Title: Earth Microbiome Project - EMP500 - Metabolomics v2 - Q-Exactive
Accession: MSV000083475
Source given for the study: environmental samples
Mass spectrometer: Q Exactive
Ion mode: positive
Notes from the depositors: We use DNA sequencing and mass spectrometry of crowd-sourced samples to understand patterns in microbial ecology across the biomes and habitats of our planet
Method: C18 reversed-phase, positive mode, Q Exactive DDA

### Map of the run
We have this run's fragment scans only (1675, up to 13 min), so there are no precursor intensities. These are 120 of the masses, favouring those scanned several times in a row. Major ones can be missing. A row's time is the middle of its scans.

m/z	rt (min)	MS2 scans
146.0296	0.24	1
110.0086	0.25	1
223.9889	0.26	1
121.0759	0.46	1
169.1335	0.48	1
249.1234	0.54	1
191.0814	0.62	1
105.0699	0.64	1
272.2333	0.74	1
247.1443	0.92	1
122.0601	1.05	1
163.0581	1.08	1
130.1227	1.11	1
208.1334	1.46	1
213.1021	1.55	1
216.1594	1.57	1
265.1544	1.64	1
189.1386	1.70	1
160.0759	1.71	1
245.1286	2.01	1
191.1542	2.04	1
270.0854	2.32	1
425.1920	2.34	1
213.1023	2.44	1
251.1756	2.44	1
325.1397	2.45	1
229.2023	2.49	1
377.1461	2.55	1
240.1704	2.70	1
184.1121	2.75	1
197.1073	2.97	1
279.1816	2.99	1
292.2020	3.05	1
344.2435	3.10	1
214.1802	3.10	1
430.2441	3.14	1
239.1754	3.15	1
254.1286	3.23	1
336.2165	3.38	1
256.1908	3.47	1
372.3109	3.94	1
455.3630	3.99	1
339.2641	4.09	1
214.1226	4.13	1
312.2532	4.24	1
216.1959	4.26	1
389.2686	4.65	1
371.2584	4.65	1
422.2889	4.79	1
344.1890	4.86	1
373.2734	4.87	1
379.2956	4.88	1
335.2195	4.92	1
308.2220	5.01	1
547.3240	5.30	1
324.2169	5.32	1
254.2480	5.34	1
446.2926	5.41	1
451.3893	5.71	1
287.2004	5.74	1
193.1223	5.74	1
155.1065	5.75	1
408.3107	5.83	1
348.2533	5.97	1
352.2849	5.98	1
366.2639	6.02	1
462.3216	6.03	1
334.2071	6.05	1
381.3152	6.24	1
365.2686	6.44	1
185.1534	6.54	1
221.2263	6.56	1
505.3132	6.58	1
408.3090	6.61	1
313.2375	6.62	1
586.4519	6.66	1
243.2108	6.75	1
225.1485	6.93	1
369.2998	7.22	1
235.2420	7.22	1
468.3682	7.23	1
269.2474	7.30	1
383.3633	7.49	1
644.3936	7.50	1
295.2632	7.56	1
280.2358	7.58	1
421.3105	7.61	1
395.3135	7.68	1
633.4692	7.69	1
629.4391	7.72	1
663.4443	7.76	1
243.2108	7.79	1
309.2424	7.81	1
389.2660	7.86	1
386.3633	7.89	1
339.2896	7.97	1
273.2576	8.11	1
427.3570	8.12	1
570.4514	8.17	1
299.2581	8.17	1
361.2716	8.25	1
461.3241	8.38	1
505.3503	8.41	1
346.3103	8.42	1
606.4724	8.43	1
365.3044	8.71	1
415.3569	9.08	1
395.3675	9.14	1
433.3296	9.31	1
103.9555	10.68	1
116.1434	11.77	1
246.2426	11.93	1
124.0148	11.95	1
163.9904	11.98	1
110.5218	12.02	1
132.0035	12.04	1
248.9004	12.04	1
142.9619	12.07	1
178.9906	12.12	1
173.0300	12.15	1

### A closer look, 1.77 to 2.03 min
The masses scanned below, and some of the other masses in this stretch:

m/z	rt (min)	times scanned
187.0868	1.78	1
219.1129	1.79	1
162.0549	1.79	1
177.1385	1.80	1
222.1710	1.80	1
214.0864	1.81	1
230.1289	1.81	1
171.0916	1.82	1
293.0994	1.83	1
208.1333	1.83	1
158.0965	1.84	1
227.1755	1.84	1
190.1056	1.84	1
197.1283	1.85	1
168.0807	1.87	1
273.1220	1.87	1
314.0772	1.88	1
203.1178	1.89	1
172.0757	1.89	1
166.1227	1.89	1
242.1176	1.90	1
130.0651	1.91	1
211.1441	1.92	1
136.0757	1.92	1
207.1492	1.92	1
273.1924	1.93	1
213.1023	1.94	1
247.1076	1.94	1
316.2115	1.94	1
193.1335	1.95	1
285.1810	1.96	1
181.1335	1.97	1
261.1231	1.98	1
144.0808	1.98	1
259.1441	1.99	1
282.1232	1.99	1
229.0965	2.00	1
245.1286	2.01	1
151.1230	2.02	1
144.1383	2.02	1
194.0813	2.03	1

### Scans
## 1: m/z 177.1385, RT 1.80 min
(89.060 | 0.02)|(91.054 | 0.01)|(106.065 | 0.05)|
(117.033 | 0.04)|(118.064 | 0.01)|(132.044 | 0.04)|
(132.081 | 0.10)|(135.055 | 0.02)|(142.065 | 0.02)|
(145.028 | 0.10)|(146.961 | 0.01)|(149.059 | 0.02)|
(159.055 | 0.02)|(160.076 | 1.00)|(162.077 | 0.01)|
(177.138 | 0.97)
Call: Ion C11H17N2+, likely [M+H]+ of C11H16N2; structure open.

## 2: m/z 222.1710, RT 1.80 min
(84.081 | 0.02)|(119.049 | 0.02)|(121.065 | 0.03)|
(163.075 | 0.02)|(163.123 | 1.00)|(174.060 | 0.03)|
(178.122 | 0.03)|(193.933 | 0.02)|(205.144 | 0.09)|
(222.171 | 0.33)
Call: Fragments: 205.144 C11H17N4+, 163.123 C10H15N2+. Ion C11H20N5+, likely [M+H]+ of C11H19N5; structure open. (p = 0.95)

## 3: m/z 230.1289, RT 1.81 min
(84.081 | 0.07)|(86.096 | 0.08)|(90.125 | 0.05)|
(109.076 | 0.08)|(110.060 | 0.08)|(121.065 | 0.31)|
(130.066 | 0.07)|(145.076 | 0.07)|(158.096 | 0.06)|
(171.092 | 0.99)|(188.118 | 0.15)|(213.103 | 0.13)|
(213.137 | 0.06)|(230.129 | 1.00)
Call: Ion C13H16N3O+, likely [M+H]+ of C13H15N3O; structure open. (p = 0.85)

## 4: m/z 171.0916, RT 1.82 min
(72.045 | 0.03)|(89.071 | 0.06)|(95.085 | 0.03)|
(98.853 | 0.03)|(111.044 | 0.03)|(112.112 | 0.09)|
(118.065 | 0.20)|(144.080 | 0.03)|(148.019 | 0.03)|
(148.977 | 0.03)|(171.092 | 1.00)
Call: Neutral losses: HCN to 144.080. Peaks explained: 144.080 C10H10N+, 118.065 C8H8N+. Ion C11H11N2+, likely [M+H]+ of C11H10N2; structure open.

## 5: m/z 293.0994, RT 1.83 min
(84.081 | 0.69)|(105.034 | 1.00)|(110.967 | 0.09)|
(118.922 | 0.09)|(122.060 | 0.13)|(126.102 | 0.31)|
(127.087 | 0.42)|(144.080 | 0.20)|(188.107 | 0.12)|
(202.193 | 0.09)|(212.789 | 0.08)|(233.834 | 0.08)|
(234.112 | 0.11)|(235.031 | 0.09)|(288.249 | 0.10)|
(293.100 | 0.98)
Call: Ranked ion formulas (unconfirmed): C11H13N6O4+ 0.76. If right, neutral C11H12N6O4, [M+H]+. If C11H13N6O4+: fragments: 122.060 C7H8NO+, 105.034 C7H5O+, 84.081 C5H10N+. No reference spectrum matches.

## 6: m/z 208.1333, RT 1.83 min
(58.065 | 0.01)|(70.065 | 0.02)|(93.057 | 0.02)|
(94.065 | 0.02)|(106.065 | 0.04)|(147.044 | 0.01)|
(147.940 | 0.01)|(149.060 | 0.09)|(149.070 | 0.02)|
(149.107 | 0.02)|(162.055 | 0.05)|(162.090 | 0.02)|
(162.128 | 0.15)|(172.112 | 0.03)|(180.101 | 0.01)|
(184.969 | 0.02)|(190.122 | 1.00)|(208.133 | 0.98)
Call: Composition C12H18NO2+; not identified further. (p = 1.00)

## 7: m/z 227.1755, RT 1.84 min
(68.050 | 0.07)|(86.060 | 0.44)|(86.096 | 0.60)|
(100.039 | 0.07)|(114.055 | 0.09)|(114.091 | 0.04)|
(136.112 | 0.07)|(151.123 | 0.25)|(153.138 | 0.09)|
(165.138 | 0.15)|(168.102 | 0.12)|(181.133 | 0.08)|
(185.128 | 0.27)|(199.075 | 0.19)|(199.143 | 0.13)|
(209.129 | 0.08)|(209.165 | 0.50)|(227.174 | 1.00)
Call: Composition C12H23N2O2+; not identified further. (p = 0.97)

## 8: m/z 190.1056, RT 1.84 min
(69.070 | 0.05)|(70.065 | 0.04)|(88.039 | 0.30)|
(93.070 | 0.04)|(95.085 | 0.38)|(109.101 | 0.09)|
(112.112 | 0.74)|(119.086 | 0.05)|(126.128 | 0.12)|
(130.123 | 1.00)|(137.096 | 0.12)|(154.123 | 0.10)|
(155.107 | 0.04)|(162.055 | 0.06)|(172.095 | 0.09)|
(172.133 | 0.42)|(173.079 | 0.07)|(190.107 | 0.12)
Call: Ion formula probably C11H13N2O+. The selected precursor is its M+1 isotope peak.

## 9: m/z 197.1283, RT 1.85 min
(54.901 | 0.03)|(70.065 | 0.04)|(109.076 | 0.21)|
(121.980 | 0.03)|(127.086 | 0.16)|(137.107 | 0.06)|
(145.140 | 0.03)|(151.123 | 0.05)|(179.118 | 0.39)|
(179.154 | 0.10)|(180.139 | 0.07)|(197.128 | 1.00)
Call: Assigned ions: 179.118 C10H15N2O+, 109.076 C6H9N2+. Composition C10H17N2O2+; not identified further. (p = 0.97)

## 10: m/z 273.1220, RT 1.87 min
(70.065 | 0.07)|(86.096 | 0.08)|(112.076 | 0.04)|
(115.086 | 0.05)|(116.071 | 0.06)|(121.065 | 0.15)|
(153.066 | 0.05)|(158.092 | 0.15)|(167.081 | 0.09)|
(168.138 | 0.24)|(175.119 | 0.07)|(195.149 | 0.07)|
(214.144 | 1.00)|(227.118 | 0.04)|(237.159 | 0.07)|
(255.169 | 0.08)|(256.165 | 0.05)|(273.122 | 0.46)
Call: Fragments with one fitting formula: 167.081 C8H11N2O2+, 121.065 C8H9O+, 116.071 C5H10NO2+, 86.096 C5H12N+, 70.065 C4H8N+. No formula scored well. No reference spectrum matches.

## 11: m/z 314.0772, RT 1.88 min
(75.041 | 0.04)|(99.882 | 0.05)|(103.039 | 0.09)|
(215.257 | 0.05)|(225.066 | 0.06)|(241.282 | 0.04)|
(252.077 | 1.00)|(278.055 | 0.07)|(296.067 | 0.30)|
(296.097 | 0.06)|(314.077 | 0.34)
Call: Ion C15H12N3O5+, likely [M+H]+ of C15H11N3O5; structure open. (p = 0.95)

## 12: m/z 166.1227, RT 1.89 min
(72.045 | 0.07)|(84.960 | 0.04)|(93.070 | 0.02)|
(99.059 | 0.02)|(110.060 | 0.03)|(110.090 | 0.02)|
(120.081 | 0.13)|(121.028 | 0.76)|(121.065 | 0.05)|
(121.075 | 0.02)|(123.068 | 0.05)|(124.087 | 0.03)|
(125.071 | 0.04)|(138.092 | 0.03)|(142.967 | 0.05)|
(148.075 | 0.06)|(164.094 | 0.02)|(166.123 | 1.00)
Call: Neutral losses: C2H6O to 120.081. Ion formula probably C10H16NO+.

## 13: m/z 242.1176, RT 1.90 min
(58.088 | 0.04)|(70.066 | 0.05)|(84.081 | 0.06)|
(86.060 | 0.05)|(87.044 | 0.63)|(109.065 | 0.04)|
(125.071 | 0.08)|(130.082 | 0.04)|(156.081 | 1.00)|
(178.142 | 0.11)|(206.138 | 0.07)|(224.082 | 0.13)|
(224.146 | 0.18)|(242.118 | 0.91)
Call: Assigned product ions: 156.081 C11H10N+, 87.044 C4H7O2+, 86.060 C4H8NO+, 84.081 C5H10N+. Ion formula probably C15H16NO2+. (p = 0.86)

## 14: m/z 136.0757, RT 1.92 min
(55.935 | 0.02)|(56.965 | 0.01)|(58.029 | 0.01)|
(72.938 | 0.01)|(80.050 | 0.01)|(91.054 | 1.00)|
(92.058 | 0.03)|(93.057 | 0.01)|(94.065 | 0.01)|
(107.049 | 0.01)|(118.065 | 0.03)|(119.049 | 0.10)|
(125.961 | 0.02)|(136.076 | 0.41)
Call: Fragments: 119.049 C8H7O+, 91.054 C7H7+. Composition C8H10NO+; not identified further. (p = 1.00) Likely class: Benzene and substituted derivatives.

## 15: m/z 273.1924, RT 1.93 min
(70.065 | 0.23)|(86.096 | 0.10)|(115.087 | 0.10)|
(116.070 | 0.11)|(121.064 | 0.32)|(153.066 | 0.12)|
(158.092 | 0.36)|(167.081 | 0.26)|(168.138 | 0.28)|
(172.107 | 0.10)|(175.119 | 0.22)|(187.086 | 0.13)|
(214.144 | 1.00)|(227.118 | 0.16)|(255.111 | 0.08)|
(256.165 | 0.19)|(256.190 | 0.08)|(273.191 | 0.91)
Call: Ion C12H25N4O3+, likely [M+H]+ of C12H24N4O3; structure open. (p = 0.91). Likely class: Carboxylic acids and derivatives.
Possible structures for C12H24N4O3 [M+H]+ (probability): Arg-C6:0, CCCCCC(=O)NC(CCCNC(=N)N)C(=O)O (in silico): 0.08; CCC(C)CC(=O)NC(CCCNC(=N)N)C(=O)O (in silico): 0.03; other: 0.89

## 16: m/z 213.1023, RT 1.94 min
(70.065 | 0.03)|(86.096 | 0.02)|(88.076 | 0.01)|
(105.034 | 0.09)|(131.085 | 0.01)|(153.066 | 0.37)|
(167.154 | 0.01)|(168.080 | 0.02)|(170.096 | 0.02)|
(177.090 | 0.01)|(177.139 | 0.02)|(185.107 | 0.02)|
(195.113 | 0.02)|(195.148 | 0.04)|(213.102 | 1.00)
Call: Composition C13H13N2O+; not identified further. This ion alone may not settle the call.

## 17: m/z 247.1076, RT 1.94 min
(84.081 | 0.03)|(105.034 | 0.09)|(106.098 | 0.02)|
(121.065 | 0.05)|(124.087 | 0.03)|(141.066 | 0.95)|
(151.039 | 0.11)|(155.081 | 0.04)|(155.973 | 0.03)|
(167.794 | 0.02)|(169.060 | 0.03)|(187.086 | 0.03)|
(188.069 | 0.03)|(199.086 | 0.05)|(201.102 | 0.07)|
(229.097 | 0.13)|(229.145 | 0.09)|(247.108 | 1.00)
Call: Ion C13H15N2O3+, likely [M+H]+ of C13H14N2O3; structure open. (p = 0.96).
Possible structures for C13H14N2O3 [M+H]+ (probability): (4-methoxyphenyl) 1,5-dimethylpyrazole-3-carboxylate, COc1ccc(OC(=O)c2cc(C)n(C)n2)cc1: 0.22; other: 0.78

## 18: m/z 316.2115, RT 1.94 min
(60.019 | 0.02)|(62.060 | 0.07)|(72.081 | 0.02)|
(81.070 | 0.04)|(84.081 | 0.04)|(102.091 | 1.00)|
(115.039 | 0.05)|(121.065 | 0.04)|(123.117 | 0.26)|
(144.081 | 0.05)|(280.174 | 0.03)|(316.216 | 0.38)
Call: Assigned product ions: 123.117 C9H15+, 102.091 C5H12NO+. Ion C16H30NO5+, likely [M+H]+ of C16H29NO5; structure open. (p = 0.89). Likely class: Fatty Acyls.
Possible structures for C16H29NO5 [M+H]+ (probability): COC(=O)CCC(=O)OCCN1C(C)(C)CC(O)CC1(C)C: 0.11; CC1(C)CC(OC(=O)CCCC(=O)O)CC(C)(C)N1CCO (in silico): 0.03; COC(=O)CCC(=O)OC1CC(C)(C)N(CCO)C(C)(C)C1 (in silico): 0.03; other: 0.83

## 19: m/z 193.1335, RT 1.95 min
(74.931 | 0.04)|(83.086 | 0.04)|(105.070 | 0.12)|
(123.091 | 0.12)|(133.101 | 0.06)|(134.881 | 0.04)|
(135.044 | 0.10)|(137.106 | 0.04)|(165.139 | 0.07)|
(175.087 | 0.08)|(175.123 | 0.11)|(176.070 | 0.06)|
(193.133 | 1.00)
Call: Assigned product ions: 123.091 C7H11N2+, 105.070 C8H9+. Composition C11H17N2O+; not identified further. (p = 0.95)

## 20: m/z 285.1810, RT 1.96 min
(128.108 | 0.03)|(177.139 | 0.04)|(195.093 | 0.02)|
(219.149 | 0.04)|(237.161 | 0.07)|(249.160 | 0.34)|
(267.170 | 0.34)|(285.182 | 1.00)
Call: Ion C14H25N2O4+, likely [M+H]+ of C14H24N2O4; structure open. (p = 0.91).
Possible structures for C14H24N2O4 [M+H]+ (probability): CC(C)(C)CCc1cn2c(n1)C(O)C(O)C(O)C2CO: 0.16; CCCCCCc1cnc(C(O)C(O)C(O)CO)cn1 (in silico): 0.03; other: 0.81

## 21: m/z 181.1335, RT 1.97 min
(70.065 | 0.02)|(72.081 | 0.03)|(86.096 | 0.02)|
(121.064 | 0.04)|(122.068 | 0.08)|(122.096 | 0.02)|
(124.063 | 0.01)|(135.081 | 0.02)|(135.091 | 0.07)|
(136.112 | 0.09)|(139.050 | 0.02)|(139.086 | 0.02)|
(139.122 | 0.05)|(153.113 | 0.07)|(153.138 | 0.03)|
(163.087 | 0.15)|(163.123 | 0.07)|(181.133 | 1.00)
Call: Neutral losses: H2O to 163.123, C2H2O to 139.122, CH3NO to 136.112, C2H6O to 135.091. Ion C10H17N2O+, likely [M+H]+ of C10H16N2O; structure open. (p = 0.79)

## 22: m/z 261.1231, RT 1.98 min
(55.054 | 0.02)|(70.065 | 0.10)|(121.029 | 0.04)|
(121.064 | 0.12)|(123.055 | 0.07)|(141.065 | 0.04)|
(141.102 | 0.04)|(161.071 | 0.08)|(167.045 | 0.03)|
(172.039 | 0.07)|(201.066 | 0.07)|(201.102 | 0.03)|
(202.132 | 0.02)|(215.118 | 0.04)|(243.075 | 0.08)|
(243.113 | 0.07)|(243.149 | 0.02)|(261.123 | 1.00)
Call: Ion C14H17N2O3+, likely [M+H]+ of C14H16N2O3; structure open. (p = 0.89).
Possible structures for C14H16N2O3 [M+H]+ (probability): cyclo(tyrosyl-prolyl), O=C1NC(Cc2ccc(O)cc2)C(=O)N2CCCC12: 0.22; other: 0.78

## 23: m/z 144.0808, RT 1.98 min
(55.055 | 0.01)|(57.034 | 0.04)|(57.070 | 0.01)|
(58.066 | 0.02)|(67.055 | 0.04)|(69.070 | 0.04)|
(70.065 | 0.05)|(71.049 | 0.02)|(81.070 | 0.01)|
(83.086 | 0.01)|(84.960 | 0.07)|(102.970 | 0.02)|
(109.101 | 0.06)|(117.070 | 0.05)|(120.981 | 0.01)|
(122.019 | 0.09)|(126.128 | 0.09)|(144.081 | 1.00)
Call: Neutral losses: HCN to 117.070. Ion formula probably C10H10N+. The call may need more than this one scan.

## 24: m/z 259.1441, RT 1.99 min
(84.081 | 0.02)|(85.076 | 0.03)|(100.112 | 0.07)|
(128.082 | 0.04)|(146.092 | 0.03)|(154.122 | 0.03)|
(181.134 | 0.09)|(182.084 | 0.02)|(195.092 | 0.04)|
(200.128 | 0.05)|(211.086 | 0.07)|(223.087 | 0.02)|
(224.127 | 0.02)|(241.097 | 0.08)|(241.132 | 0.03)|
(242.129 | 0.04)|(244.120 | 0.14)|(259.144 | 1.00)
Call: Neutral losses: H2O to 241.132. Ion formula probably C15H19N2O2+. (p = 0.73)

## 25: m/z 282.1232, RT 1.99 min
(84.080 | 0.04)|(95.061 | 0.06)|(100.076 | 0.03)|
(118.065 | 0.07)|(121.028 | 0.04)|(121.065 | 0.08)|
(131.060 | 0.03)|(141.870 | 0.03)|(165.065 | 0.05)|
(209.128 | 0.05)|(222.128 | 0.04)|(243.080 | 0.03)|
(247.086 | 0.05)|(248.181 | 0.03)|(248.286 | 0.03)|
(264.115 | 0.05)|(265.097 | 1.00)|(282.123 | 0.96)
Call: Composition C16H16N3O2+; not identified further. (p = 0.90)

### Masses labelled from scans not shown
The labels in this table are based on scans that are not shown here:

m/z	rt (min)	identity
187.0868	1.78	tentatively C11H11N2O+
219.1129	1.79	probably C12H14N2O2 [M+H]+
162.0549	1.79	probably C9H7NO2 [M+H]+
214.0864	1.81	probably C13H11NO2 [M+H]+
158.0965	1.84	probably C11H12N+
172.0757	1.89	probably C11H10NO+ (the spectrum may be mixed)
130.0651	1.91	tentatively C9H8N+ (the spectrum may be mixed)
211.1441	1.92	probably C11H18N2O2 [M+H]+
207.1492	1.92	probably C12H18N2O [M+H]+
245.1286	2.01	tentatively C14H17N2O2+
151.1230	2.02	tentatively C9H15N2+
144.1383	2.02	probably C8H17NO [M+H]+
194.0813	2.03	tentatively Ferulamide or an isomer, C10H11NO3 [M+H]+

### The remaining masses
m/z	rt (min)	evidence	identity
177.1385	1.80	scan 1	probably C11H16N2 [M+H]+
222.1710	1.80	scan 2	probably C11H19N5 [M+H]+
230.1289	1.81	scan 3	probably C13H15N3O [M+H]+
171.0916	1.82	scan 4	probably C11H10N2 [M+H]+
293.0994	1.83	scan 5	unknown
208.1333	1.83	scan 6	C12H18NO2+
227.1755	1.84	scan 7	C12H23N2O2+
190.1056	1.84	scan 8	perhaps an isotope peak of C11H13N2O+
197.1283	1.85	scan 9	C10H17N2O2+
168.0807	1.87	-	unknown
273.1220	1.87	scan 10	unknown
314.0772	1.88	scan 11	probably C15H11N3O5 [M+H]+
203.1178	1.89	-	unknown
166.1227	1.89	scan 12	tentatively C10H16NO+
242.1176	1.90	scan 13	tentatively C15H16NO2+
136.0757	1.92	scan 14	C8H10NO+
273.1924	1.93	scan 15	probably C12H24N4O3 [M+H]+
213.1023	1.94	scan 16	probably C13H13N2O+
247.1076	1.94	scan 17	probably C13H14N2O3 [M+H]+
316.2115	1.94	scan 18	probably C16H29NO5 [M+H]+
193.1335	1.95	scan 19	C11H17N2O+
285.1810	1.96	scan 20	probably C14H24N2O4 [M+H]+
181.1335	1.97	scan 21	probably C10H16N2O [M+H]+
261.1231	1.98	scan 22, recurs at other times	probably C14H16N2O3 [M+H]+ (perhaps background, or a peak's tail)
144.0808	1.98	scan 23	tentatively C10H10N+
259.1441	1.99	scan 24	tentatively C15H19N2O2+
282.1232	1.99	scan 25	C16H16N3O2+
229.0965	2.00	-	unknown